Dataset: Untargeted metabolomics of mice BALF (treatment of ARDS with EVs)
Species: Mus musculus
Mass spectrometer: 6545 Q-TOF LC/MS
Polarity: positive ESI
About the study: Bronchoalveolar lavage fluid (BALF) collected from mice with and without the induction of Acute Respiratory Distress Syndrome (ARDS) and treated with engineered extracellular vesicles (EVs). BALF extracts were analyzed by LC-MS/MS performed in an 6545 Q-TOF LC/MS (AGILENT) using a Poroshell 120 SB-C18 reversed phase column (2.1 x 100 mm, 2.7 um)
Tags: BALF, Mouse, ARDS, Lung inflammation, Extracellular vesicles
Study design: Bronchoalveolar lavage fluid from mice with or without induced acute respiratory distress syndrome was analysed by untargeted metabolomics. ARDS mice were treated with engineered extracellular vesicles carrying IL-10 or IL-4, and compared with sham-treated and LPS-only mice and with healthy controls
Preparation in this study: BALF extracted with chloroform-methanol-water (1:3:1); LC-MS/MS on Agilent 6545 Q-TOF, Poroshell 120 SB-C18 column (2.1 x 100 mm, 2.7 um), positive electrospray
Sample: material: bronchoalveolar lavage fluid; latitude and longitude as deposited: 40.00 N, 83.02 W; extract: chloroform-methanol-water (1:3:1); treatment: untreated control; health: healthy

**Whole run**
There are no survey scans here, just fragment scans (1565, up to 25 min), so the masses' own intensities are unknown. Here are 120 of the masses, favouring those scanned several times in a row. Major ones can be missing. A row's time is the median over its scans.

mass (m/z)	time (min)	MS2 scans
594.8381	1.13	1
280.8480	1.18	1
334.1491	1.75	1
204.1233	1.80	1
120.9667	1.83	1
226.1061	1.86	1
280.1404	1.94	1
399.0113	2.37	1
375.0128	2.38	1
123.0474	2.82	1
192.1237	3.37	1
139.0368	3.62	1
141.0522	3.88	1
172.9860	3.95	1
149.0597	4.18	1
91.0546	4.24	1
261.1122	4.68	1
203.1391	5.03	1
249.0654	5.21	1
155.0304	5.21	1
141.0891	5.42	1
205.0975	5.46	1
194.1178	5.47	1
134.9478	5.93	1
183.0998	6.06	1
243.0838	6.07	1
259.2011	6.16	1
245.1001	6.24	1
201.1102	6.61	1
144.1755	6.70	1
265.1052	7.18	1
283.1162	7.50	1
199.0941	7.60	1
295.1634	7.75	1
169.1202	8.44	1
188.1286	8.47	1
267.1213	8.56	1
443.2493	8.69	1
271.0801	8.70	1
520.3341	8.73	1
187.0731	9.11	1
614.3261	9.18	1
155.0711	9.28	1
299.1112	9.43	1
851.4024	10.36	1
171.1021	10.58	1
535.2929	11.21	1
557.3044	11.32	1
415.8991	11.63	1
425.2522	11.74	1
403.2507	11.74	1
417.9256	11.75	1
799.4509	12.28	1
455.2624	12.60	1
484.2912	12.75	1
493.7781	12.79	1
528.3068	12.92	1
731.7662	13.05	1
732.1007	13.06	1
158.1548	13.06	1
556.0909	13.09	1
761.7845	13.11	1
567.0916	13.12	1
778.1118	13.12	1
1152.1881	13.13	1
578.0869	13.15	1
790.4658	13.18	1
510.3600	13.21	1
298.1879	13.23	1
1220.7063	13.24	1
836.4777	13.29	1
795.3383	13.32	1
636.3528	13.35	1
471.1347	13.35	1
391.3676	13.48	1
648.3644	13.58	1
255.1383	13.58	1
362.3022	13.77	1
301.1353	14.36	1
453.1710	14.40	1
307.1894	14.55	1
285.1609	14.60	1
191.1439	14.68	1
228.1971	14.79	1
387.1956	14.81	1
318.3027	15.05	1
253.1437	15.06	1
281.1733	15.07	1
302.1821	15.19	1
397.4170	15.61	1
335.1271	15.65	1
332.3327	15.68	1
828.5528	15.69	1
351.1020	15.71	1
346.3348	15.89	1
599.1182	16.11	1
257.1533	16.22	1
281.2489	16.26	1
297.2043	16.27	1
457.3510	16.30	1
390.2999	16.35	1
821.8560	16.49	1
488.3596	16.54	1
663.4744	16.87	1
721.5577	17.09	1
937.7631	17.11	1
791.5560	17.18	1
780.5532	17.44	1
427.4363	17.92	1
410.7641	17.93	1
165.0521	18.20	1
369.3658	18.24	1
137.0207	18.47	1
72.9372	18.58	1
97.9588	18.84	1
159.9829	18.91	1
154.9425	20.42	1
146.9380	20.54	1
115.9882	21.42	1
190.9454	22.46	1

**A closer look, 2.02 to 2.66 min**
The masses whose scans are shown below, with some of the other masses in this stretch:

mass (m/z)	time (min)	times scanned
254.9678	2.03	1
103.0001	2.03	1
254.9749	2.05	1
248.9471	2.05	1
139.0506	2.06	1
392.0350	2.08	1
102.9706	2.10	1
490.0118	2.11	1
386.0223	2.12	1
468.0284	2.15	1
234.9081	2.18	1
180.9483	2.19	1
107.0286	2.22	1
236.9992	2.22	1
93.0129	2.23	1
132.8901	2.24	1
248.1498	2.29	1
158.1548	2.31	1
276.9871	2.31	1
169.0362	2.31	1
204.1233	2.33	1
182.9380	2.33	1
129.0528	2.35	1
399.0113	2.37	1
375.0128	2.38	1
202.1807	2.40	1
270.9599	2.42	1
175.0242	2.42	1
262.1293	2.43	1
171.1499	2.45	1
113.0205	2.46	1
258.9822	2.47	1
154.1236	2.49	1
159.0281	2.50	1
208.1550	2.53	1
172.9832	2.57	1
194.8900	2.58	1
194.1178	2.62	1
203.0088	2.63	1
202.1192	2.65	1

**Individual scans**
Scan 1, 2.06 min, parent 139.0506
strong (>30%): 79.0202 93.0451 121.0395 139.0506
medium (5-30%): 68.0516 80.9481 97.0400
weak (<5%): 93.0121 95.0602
Likely Urocanic acid, O=C(O)C=Cc1cnc[nH]1 (C6H6N2O2, [M+H]+).
Assigned peaks: m/z 93.0451 C5H5N2+ loss of CH2O2; m/z 95.0602 C5H7N2+ loss of CO2; m/z 97.0400 C4H5N2O+ loss of C2H2O; m/z 121.0395 C6H5N2O+ loss of H2O; m/z 139.0506 C6H7N2O2+ precursor
Chance of each structure for C6H6N2O2 [M+H]+: Urocanic acid, O=C(O)C=Cc1cnc[nH]1 (0.80); none of these (0.20)

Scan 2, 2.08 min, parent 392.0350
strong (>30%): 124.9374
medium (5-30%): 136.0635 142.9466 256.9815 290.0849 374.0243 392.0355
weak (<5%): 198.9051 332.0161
Mass differences fit H2O to 374.0243.

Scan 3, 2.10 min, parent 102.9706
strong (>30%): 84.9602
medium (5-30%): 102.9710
Reads as inorganic or metal-containing ion.

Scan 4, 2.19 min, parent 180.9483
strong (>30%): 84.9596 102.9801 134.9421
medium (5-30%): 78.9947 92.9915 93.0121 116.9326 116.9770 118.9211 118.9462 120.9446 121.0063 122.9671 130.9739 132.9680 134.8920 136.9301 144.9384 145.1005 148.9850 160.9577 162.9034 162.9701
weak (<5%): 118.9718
Reads as inorganic or metal-containing ion. A better scan would help confirm this.

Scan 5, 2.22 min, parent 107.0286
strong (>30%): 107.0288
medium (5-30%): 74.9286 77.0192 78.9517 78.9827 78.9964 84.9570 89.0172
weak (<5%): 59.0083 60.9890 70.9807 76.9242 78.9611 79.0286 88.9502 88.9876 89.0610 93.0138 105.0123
Mass differences fit H2O to 89.0172, C2H4 to 78.9964.

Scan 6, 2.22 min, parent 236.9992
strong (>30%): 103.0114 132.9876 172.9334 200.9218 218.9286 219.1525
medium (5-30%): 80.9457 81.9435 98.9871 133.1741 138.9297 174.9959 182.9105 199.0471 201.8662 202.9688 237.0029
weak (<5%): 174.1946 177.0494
Reads as inorganic or metal-containing ion. A better scan would help confirm this.

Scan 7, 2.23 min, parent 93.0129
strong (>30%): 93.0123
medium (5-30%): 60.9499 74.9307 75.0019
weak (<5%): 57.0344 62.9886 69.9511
Reads as inorganic or metal-containing ion. A better scan would help confirm this.

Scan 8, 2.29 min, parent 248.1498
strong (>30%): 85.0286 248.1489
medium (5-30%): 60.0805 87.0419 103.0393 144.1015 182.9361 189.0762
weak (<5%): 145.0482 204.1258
[M+H]+ of CAR 4:0;O, C11H21NO5; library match, given at the level the spectrum supports. The places of the oxygens and of any double bond are not determined.
Assigned peaks: m/z 60.0805 C3H10N+; m/z 85.0286 C4H5O2+; m/z 103.0393 C4H7O3+; m/z 144.1015 C7H14NO2+; m/z 189.0762 C8H13O5+ loss of C3H9N; m/z 248.1489 C11H22NO5+ precursor

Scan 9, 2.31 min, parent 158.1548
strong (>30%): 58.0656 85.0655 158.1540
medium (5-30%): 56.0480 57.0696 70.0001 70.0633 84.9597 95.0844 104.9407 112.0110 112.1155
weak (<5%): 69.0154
Likely formula C9H19NO ([M+H]+, ion C9H20NO+).
Assigned peaks: m/z 57.0696 C4H9+; m/z 58.0656 C3H8N+; m/z 85.0655 C5H9O+ loss of C4H11N; m/z 158.1540 C9H20NO+ precursor
Chance of each structure for C9H19NO [M+H]+: 2,2,6,6-Tetramethyl-4-piperidinol, CC1(C)CC(O)CC(C)(C)N1 (0.39); none of these (0.61)

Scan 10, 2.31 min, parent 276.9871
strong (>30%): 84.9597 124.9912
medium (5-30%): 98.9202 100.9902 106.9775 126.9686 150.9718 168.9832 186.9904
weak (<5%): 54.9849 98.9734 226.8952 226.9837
Reads as inorganic or metal-containing ion.

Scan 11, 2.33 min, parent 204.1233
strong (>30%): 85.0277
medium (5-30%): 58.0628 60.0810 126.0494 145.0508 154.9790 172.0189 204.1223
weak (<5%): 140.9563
Formula candidates: C9H18NO4+ 0.76. Assuming C9H18NO4+: fragment formulas: 145.0508 C6H9O4+, 85.0277 C4H5O2+, 60.0810 C3H10N+.

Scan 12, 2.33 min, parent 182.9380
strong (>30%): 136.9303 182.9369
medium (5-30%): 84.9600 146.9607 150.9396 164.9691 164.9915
Tentative composition C5H2ClNaO2P+. A better scan would help confirm this.

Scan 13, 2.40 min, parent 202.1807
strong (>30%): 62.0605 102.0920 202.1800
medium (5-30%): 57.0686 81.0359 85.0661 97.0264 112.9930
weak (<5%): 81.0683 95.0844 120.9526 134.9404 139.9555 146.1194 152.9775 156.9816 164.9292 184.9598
[M+H]+ of C11H23NO2; best candidate, uncertain: 4-Hydroxy-1-(2-hydroxyethyl)-2,2,6,6-tetramethylpiperidine, CC1(C)CC(O)CC(C)(C)N1CCO. Likely class: Piperidines. A better scan would help confirm this.
Assigned peaks: m/z 62.0605 C2H8NO+; m/z 85.0661 C5H9O+; m/z 102.0920 C5H12NO+; m/z 202.1800 C11H24NO2+ precursor
Chance of each structure for C11H23NO2 [M+H]+: 4-Hydroxy-1-(2-hydroxyethyl)-2,2,6,6-tetramethylpiperidine, CC1(C)CC(O)CC(C)(C)N1CCO (0.68); 1-(2-hydroxyethyl)-2,2,5,5-tetramethylpiperidin-4-ol, CC1(C)CN(CCO)C(C)(C)CC1O (0.06); 1-(2-hydroxyethyl)-2,2,5,6-tetramethylpiperidin-4-ol, CC1C(O)CC(C)(C)N(CCO)C1C (0.04); none of these (0.22)

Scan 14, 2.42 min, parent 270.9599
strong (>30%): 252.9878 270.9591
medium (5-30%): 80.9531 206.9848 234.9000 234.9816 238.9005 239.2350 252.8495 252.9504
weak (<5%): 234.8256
Reads as inorganic or metal-containing ion. A better scan would help confirm this.

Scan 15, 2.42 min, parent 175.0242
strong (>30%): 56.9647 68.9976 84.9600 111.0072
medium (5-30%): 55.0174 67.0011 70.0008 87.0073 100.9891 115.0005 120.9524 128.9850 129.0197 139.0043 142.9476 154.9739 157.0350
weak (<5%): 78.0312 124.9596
Composition C6H7O6+; not identified further. A better scan would help confirm this.

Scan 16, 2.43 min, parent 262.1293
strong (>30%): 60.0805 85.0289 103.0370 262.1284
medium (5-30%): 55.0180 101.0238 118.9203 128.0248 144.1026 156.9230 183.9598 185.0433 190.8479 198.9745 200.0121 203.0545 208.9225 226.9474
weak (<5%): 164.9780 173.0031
Lipid: CAR 4:1;O2 (C11H19NO6, [M+H]+).
Assigned peaks: m/z 55.0180 C3H3O+; m/z 60.0805 C3H10N+; m/z 85.0289 C4H5O2+; m/z 101.0238 C4H5O3+; m/z 144.1026 C7H14NO2+; m/z 185.0433 C8H9O5+; m/z 203.0545 C8H11O6+ loss of C3H9N; m/z 262.1284 C11H20NO6+ precursor

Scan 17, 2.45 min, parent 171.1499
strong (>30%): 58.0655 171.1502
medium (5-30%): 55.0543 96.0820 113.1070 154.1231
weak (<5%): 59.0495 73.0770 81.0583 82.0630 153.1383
Likely formula C9H18N2O ([M+H]+, ion C9H19N2O+).
Assigned peaks: m/z 55.0543 C4H7+; m/z 58.0655 C3H8N+; m/z 59.0495 C3H7O+; m/z 73.0770 C3H9N2+ loss of C6H10O; m/z 96.0820 C6H10N+ loss of C3H9NO; m/z 113.1070 C6H13N2+ loss of C3H6O; m/z 153.1383 C9H17N2+ loss of H2O; m/z 154.1231 C9H16NO+ loss of NH3; m/z 171.1502 C9H19N2O+ precursor
Chance of each structure for C9H18N2O [M+H]+: CC1(C)CC(=NO)CC(C)(C)N1 (0.38); none of these (0.62)

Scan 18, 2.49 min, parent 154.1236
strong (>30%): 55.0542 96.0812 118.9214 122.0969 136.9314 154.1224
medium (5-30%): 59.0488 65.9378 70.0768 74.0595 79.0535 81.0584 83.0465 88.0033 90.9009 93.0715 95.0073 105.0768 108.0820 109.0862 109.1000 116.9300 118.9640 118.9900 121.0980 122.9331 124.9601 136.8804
Comes out with scan 17, and the two masses fit one molecule, C9H18N2O, as [M+H]+ there and [M+H-NH3]+ here. The ion is then C9H16NO+.

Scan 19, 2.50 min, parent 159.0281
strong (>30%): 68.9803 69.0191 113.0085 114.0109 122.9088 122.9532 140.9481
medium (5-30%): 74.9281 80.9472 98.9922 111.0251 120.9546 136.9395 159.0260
Composition C5H4N4NaO+; not identified further. This ion alone may not settle the call. Much of the strong signal is not assigned to this ion.

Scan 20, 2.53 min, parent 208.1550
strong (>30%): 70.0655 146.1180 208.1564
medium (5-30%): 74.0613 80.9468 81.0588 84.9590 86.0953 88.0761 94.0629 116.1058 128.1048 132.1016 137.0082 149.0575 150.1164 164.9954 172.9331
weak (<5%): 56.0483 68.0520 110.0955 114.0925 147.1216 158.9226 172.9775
Likely formula C9H21NO4 ([M+H]+, ion C9H22NO4+). A better scan would help confirm this.
Assigned peaks: m/z 70.0655 C4H8N+; m/z 74.0613 C3H8NO+; m/z 88.0761 C4H10NO+; m/z 110.0955 C7H12N+; m/z 114.0925 C6H12NO+; m/z 132.1016 C6H14NO2+ loss of C3H8O2; m/z 146.1180 C7H16NO2+ loss of C2H6O2; m/z 208.1564 C9H22NO4+ precursor

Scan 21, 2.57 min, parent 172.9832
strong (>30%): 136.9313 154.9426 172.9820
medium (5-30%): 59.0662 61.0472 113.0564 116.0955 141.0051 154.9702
Reads as inorganic or metal-containing ion.

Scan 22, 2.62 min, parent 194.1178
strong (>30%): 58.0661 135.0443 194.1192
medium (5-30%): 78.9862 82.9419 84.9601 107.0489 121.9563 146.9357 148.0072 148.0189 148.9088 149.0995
Composition C11H16NO2+; not identified further.
Assigned peaks: m/z 58.0661 C3H8N+; m/z 107.0489 C7H7O+ loss of C4H9NO; m/z 135.0443 C8H7O2+ loss of C3H9N; m/z 194.1192 C11H16NO2+ precursor
Chance of each structure for C11H16NO2 [M]+: (4-carboxyphenyl)methyl-trimethylazanium, C[N+](C)(C)Cc1ccc(C(=O)O)cc1 (0.52); (3-carboxyphenyl)methyl-trimethylazanium, C[N+](C)(C)Cc1cccc(C(=O)O)c1 (0.05); none of these (0.43)

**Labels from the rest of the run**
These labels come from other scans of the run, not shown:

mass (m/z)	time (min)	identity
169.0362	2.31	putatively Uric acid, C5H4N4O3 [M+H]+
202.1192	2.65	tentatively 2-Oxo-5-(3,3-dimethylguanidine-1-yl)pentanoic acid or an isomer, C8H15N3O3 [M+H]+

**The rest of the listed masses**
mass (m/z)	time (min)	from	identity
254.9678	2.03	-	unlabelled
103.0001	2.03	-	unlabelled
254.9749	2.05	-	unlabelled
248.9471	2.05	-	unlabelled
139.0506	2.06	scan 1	likely Urocanic acid, C6H6N2O2 [M+H]+
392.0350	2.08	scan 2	unlabelled
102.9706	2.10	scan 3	probably an inorganic or metal-containing ion
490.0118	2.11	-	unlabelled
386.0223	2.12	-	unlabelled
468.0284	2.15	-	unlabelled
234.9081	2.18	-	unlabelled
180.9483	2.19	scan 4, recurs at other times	probably an inorganic or metal-containing ion (perhaps background, or a peak's tail)
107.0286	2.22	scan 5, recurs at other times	unlabelled (perhaps background, or a peak's tail)
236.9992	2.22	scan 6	probably an inorganic or metal-containing ion
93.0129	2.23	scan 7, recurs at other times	probably an inorganic or metal-containing ion (perhaps background, or a peak's tail)
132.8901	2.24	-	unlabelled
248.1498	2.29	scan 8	putatively CAR 4:0;O, C11H21NO5 [M+H]+
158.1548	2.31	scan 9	probably C9H19NO [M+H]+
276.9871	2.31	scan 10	probably an inorganic or metal-containing ion
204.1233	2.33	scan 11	unlabelled
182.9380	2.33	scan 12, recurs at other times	tentatively C5H2ClNaO2P+ (perhaps background, or a peak's tail)
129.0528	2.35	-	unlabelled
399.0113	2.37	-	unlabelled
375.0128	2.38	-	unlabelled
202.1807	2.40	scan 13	tentatively 4-Hydroxy-1-(2-hydroxyethyl)-2,2,6,6-tetramethylpiperidine, C11H23NO2 [M+H]+, usually a lab contaminant
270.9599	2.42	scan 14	probably an inorganic or metal-containing ion
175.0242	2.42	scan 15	probably C6H7O6+
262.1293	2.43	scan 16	CAR 4:1;O2, C11H19NO6 [M+H]+
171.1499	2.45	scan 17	probably C9H18N2O [M+H]+
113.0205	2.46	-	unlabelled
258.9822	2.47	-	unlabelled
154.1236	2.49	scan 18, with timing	probably [M+H-NH3]+ of the molecule that gives 171.1499 (C9H18N2O)
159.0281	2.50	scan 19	probably C5H4N4NaO+ (the spectrum may be mixed)
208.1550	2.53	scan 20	probably C9H21NO4 [M+H]+
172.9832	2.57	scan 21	probably an inorganic or metal-containing ion
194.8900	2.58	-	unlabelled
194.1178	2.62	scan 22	C11H16NO2+
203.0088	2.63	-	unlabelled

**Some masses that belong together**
- At 2.45 min, 2 masses probably come from one molecule, C9H18N2O: 171.1499 [M+H]+ and 154.1236 [M+H-NH3]+.